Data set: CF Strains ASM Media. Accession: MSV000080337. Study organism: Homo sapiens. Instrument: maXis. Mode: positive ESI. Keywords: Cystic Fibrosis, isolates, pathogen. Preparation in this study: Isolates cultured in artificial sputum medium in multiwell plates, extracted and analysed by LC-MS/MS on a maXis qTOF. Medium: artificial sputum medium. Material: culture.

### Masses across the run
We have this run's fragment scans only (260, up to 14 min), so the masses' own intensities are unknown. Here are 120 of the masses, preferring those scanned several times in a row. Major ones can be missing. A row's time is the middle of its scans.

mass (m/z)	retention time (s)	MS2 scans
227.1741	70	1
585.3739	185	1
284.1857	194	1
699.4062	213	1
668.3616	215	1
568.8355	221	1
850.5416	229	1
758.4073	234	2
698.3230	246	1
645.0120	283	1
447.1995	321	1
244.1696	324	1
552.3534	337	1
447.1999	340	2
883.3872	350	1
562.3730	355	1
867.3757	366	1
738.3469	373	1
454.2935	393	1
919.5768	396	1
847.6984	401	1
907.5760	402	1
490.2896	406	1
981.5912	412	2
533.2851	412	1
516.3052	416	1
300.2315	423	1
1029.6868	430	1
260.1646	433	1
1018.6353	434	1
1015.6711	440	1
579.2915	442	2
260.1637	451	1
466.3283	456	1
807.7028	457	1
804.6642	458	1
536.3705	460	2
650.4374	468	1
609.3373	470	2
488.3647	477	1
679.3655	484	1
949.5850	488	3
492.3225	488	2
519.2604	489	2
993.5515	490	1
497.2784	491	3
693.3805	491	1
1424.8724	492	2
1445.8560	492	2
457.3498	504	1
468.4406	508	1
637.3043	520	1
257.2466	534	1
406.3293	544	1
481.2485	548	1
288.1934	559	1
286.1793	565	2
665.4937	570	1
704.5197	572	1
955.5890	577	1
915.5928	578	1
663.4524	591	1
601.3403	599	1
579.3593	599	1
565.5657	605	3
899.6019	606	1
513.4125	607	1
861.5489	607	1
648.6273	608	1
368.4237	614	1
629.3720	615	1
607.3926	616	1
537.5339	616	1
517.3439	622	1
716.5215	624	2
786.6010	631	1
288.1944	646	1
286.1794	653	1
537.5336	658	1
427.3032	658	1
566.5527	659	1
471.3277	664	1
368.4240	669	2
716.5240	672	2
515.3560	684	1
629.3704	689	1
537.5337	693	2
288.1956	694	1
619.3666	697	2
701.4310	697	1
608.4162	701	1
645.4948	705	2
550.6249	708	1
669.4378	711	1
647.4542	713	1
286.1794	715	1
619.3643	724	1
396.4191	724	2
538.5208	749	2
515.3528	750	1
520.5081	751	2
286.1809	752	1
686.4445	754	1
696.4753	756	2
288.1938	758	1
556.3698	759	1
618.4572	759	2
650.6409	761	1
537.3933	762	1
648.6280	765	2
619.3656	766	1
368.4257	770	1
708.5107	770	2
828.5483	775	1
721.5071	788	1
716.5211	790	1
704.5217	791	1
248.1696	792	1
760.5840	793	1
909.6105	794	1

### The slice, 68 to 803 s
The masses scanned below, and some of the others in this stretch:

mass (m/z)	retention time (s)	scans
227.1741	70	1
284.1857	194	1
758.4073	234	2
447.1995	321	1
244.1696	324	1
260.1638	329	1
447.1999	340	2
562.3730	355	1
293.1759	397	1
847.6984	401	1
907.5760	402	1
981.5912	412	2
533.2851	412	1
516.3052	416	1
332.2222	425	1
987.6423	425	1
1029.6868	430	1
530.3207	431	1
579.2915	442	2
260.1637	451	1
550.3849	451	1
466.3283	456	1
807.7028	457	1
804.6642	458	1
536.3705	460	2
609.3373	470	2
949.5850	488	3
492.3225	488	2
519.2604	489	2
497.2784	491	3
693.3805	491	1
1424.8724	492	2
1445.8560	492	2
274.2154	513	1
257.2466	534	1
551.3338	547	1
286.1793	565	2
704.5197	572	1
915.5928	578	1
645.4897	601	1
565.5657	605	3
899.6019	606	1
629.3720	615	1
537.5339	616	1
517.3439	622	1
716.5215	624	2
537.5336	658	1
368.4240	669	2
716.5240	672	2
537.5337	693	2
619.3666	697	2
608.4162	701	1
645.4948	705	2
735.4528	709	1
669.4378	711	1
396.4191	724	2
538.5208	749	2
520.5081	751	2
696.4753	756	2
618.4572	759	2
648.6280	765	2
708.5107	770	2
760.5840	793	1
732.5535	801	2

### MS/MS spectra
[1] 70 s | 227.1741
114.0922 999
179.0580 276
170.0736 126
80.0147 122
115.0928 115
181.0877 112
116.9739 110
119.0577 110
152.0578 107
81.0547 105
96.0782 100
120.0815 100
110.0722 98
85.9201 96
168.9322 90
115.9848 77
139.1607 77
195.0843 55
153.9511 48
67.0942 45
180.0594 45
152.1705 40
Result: Possibly a dimer of the ion at 114.0922.

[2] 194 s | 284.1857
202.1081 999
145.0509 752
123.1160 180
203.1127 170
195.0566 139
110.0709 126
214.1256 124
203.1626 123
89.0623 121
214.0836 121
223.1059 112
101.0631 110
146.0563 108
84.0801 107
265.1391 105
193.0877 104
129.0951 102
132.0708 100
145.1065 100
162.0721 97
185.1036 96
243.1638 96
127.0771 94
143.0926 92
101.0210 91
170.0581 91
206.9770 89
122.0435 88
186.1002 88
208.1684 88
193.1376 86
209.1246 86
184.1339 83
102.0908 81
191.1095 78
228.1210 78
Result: Tentative composition C15H26NO4+.
Peak formulas, by exact mass: 84.0801 C5H10N+ | 102.0908 C5H12NO+ (C10H14O3 lost) | 122.0435 C3H8NO4+ (C12H18 lost) | 123.1160 C9H15+ (C6H11NO4 lost) | 145.0509 C6H9O4+ (C9H17N lost) | 184.1339 C10H18NO2+ (C5H8O2 lost) | 202.1081 C9H16NO4+ (C6H10 lost) | 203.1626 C11H23O3+ (C4H3NO lost) | 208.1684 C13H22NO+ (C2H4O3 lost)

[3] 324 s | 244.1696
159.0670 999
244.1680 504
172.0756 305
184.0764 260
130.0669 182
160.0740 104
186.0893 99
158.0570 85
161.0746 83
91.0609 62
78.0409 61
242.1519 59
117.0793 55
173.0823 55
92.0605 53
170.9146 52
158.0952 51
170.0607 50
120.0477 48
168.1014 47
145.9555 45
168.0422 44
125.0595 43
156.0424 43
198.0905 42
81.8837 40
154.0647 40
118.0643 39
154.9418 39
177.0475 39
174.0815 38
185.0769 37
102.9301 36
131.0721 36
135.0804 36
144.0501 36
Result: Likely formula C16H21NO ([M+H]+, ion C16H22NO+). Class: Quinolines and derivatives.
Peak formulas, by exact mass: 158.0952 C11H12N+ (C5H10O lost) | 172.0756 C11H10NO+ (C5H12 lost) | 244.1680 C16H22NO+ (precursor)

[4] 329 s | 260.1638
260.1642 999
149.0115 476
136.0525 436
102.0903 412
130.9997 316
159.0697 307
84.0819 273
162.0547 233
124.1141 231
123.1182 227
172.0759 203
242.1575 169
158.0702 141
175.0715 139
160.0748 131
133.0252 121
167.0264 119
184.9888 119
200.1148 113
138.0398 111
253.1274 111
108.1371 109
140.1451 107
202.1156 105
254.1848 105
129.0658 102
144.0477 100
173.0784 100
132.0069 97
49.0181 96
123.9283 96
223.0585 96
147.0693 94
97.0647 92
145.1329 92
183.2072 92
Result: Tentative composition C16H22NO2+.

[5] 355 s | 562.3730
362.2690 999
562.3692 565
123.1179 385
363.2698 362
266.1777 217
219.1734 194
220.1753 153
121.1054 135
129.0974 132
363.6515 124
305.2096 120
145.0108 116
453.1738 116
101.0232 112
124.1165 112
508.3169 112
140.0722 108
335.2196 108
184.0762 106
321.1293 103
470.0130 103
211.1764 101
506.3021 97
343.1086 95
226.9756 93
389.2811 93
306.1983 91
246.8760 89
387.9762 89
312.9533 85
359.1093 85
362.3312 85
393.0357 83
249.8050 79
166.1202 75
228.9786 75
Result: Small ions: 123.1179 C9H15+, 101.0232 C4H5O3+.

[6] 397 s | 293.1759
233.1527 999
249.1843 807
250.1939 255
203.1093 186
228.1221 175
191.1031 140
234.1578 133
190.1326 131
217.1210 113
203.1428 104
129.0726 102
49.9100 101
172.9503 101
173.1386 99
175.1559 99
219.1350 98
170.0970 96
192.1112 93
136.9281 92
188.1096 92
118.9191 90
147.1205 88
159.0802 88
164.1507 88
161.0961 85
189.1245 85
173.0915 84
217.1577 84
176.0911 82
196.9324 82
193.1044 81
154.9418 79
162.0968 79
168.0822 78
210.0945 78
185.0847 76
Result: Likely formula C17H24O4 ([M+H]+, ion C17H25O4+).
Peak formulas, by exact mass: 159.0802 C11H11O+ (C6H14O3 lost) | 161.0961 C11H13O+ (C6H12O3 lost) | 203.1428 C14H19O+ (C3H6O3 lost) | 217.1210 C14H17O2+ (C3H8O2 lost) | 217.1577 C15H21O+ (C2H4O3 lost) | 233.1527 C15H21O2+ (C2H4O2 lost) | 249.1843 C16H25O2+ (CO2 lost)

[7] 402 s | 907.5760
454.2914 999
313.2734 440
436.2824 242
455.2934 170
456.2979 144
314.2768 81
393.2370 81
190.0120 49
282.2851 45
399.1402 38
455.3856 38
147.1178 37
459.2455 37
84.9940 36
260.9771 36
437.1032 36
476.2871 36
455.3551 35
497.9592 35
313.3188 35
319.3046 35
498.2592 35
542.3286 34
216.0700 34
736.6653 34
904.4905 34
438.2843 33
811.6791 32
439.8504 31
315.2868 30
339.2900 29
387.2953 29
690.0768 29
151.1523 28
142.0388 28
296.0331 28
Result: The ion is C42H89N2O14P2+. Class: Glycerophospholipids.
Peak formulas, by exact mass: 313.2734 C19H37O3+ | 454.2914 C21H45NO7P+

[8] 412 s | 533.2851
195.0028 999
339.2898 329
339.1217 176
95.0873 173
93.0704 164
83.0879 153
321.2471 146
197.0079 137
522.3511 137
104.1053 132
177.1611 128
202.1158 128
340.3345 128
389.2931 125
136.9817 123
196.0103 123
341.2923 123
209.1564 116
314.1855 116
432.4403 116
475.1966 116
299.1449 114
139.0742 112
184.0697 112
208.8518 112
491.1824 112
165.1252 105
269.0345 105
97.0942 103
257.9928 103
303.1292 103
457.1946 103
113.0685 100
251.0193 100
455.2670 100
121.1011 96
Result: Small ions: 121.1011 C9H13+, 93.0704 C7H9+.

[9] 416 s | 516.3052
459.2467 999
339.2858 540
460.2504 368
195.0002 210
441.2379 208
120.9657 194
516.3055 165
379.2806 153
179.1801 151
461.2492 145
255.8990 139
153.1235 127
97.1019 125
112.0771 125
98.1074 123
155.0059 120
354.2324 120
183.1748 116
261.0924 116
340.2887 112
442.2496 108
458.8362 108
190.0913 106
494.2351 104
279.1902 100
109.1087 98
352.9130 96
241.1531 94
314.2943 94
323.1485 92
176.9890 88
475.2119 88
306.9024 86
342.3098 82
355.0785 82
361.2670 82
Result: Likely the lipid LPE 19:1 (C24H48NO7P, [M+Na]+).
Peak formulas, by exact mass: 97.1019 C7H13+ | 112.0771 C6H10NO+ | 179.1801 C13H23+ | 183.1748 C12H23O+ | 339.2858 C19H40NaO3+ (C5H8NO4P lost) | 379.2806 C21H40NaO4+ (C3H8NO3P lost) | 441.2379 C21H39NaO6P+ (C3H9NO lost) | 459.2467 C21H41NaO7P+ (C3H7N lost) | 516.3055 C24H48NNaO7P+ (precursor)

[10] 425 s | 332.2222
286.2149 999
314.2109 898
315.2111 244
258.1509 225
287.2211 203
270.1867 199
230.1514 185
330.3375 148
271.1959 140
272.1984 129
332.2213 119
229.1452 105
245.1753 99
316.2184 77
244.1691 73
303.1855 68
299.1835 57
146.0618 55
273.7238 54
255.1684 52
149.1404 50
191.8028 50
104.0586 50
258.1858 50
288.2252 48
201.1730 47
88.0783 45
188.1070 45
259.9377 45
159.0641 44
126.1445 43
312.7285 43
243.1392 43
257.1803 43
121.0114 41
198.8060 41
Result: The ion is C20H30NO3+.
Peak formulas, by exact mass: 188.1070 C12H14NO+ (C8H16O2 lost) | 243.1392 C16H19O2+ (C4H11NO lost) | 244.1691 C16H22NO+ (C4H8O2 lost) | 258.1509 C16H20NO2+ (C4H10O lost) | 258.1858 C17H24NO+ (C3H6O2 lost) | 270.1867 C18H24NO+ (C2H6O2 lost) | 286.2149 C19H28NO+ (CH2O2 lost) | 314.2109 C20H28NO2+ (H2O lost) | 332.2213 C20H30NO3+ (precursor)

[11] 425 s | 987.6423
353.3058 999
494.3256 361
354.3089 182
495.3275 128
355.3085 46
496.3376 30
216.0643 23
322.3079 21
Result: Tentative composition C48H97N2O14P2+. Class: Glycerophospholipids.

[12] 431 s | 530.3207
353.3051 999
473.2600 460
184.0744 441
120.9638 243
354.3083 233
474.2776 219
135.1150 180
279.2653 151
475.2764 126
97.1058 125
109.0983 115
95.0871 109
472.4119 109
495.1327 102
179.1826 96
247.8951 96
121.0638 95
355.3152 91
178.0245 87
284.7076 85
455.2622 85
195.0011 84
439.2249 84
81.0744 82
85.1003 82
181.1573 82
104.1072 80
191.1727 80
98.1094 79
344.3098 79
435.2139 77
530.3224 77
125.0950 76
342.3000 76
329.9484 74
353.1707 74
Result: Small ions: 104.1072 C5H14NO+, 85.1003 C6H13+. Candidate ion formulas, none certain: C25H50NNaO7P+, score 0.28.

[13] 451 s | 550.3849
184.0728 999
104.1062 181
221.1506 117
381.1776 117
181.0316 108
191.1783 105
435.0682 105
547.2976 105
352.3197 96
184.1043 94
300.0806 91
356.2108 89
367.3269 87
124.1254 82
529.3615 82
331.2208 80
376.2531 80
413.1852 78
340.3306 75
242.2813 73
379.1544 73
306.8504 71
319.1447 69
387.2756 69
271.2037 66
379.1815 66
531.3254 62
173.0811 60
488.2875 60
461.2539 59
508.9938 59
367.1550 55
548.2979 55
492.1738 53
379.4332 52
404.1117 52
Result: [M+H]+ of LPC 20:1, C28H56NO7P (rule-based lipid annotation).
Peak formulas, by exact mass: 104.1062 C5H14NO+ | 173.0811 C8H13O4+ | 184.0728 C5H15NO4P+ | 191.1783 C14H23+ | 271.2037 C19H27O+ | 352.3197 C22H42NO2+ (C6H15O5P lost) | 379.4332 C27H55+ (CH2NO7P lost)

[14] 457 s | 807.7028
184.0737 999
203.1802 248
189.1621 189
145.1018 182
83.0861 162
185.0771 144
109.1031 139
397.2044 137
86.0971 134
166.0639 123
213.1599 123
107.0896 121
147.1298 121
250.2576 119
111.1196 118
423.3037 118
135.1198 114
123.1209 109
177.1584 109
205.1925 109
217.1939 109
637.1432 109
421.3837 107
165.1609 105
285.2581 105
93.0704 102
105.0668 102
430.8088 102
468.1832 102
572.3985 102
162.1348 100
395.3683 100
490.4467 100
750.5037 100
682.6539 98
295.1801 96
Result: Small ions: 145.1018 C11H13+, 93.0704 C7H9+, 86.0971 C5H12N+, 83.0861 C6H11+.

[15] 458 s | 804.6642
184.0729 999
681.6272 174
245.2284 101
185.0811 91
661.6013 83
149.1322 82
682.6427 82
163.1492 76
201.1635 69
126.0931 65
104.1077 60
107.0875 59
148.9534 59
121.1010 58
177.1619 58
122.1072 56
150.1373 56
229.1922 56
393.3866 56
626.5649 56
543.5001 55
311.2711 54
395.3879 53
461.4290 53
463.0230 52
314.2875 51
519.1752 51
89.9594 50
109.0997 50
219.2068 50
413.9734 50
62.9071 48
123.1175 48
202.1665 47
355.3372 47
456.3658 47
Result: Small ions: 163.1492 C12H19+, 121.1010 C9H13+, 104.1077 C5H14NO+.

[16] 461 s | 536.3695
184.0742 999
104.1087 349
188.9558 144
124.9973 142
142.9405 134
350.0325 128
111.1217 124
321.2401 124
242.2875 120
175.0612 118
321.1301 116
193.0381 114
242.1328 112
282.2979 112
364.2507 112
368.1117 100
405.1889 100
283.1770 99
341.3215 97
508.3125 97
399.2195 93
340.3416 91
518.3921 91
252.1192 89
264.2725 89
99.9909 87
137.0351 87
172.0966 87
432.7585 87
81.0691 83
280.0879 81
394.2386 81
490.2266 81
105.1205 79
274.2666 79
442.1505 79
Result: Tentative composition C27H55NO7P+. Much of the strong signal is not assigned to this ion.

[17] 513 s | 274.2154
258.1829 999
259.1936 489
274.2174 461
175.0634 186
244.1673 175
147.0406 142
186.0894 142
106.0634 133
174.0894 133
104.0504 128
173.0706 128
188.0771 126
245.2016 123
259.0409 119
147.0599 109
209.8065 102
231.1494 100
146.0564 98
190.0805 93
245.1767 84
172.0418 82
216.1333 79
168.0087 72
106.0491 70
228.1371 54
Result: Small ions: 104.0504 C7H6N+.

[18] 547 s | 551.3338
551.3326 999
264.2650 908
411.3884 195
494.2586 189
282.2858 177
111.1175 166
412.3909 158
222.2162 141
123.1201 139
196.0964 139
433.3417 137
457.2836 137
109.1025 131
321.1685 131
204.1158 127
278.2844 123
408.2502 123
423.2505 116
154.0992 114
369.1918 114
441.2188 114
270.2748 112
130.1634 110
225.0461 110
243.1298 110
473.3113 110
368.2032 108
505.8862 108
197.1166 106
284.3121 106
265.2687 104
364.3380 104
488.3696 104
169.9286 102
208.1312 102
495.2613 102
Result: Small ions: 111.1175 C8H15+, 109.1025 C8H13+.

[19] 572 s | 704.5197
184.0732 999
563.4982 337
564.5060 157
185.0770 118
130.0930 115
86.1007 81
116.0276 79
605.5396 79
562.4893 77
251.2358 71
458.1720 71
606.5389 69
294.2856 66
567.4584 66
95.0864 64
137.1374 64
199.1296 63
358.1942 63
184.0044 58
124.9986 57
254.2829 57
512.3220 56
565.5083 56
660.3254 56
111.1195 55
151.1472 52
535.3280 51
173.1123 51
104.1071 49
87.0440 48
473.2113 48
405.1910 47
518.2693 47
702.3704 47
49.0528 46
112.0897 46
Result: The ion is C38H75NO8P+. Class: Glycerophospholipids.
Peak formulas, by exact mass: 87.0440 C4H7O2+ | 95.0864 C7H11+ | 104.1071 C5H14NO+ | 124.9986 C2H6O4P+ | 151.1472 C11H19+ | 184.0732 C5H15NO4P+ | 251.2358 C17H31O+ | 254.2829 C17H36N+

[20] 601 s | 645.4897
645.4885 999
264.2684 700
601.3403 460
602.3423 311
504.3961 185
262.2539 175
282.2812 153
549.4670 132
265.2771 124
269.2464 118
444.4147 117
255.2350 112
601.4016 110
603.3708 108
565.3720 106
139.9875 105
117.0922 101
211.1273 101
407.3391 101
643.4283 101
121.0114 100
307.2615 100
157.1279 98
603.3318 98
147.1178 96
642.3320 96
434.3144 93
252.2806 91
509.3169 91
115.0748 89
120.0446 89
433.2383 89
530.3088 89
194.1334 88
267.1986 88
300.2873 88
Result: Small ions: 147.1178 C11H15+, 117.0922 C6H13O2+.

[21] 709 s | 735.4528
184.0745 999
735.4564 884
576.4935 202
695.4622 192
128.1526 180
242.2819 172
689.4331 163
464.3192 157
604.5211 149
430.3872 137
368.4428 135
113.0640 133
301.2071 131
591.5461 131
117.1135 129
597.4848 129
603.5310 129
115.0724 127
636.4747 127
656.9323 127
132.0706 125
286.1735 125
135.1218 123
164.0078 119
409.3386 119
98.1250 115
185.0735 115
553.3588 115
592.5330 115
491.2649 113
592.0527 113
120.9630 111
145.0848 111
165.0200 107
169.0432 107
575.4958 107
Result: Small ions: 117.1135 C4H13N4+.

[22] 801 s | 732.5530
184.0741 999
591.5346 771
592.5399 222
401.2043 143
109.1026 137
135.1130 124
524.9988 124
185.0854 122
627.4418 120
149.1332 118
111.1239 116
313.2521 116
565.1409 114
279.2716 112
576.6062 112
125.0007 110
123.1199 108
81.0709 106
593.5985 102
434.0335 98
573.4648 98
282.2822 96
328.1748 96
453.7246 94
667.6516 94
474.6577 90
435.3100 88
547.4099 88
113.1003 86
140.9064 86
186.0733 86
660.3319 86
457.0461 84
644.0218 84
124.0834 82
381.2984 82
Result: The ion is C40H79NO8P+.
Peak formulas, by exact mass: 81.0709 C6H9+ | 125.0007 C2H6O4P+ | 149.1332 C11H17+ | 184.0741 C5H15NO4P+ | 313.2521 C22H33O+ | 381.2984 C23H41O4+ | 547.4099 C30H60O6P+ (C10H19NO2 lost) | 573.4648 C33H66O5P+ (C7H13NO3 lost) | 576.6062 C39H78NO+ (CHO7P lost) | 591.5346 C38H71O4+ (C2H8NO4P lost)

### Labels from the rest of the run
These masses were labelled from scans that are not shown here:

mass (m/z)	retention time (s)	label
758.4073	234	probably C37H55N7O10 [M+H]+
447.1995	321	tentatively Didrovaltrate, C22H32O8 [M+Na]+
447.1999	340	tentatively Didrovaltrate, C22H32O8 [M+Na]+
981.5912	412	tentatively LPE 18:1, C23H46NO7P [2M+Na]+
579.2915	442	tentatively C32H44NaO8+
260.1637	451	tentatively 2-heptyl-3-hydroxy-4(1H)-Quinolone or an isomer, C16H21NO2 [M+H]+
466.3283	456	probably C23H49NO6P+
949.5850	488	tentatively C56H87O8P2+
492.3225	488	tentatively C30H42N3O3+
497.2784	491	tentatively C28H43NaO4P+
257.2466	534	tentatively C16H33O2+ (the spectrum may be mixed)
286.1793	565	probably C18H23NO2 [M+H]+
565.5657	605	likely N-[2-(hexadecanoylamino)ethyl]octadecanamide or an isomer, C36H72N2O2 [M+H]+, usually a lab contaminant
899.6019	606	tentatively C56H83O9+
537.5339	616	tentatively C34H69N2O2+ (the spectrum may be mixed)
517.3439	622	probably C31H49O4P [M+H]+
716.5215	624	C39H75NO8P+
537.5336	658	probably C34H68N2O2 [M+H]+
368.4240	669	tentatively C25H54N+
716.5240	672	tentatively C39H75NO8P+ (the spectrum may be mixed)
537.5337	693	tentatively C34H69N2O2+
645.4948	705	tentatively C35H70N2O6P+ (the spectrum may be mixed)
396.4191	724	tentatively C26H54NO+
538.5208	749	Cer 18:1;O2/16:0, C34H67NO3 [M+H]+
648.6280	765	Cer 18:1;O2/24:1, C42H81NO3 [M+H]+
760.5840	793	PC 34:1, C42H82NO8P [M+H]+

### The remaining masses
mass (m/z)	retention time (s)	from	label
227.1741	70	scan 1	unknown
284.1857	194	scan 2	tentatively C15H26NO4+
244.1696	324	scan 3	probably C16H21NO [M+H]+
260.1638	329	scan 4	tentatively C16H22NO2+
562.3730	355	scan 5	unknown
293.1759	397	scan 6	probably C17H24O4 [M+H]+
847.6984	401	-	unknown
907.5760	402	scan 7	C42H89N2O14P2+
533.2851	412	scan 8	unknown
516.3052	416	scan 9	likely LPE 19:1, C24H48NO7P [M+Na]+
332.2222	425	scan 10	C20H30NO3+
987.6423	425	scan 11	tentatively C48H97N2O14P2+
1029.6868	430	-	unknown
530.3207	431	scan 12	unknown
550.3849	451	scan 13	LPC 20:1, C28H56NO7P [M+H]+
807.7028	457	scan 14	unknown
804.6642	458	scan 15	unknown
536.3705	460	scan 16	tentatively C27H55NO7P+ (the spectrum may be mixed)
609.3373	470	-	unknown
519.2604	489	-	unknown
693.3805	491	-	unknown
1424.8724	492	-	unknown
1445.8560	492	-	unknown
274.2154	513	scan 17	unknown
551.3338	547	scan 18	unknown
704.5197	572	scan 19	C38H75NO8P+
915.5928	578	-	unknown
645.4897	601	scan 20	unknown
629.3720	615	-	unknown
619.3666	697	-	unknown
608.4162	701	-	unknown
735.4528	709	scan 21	unknown
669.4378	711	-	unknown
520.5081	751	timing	probably [M+H-H2O]+ of the molecule that gives 538.5208 (Cer 18:1;O2/16:0)
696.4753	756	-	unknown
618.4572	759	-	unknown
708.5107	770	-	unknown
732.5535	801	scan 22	C40H79NO8P+

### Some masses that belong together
- At 749 s, 2 masses probably come from one molecule, Cer 18:1;O2/16:0 (C34H67NO3): 538.5208 [M+H]+ and 520.5081 [M+H-H2O]+.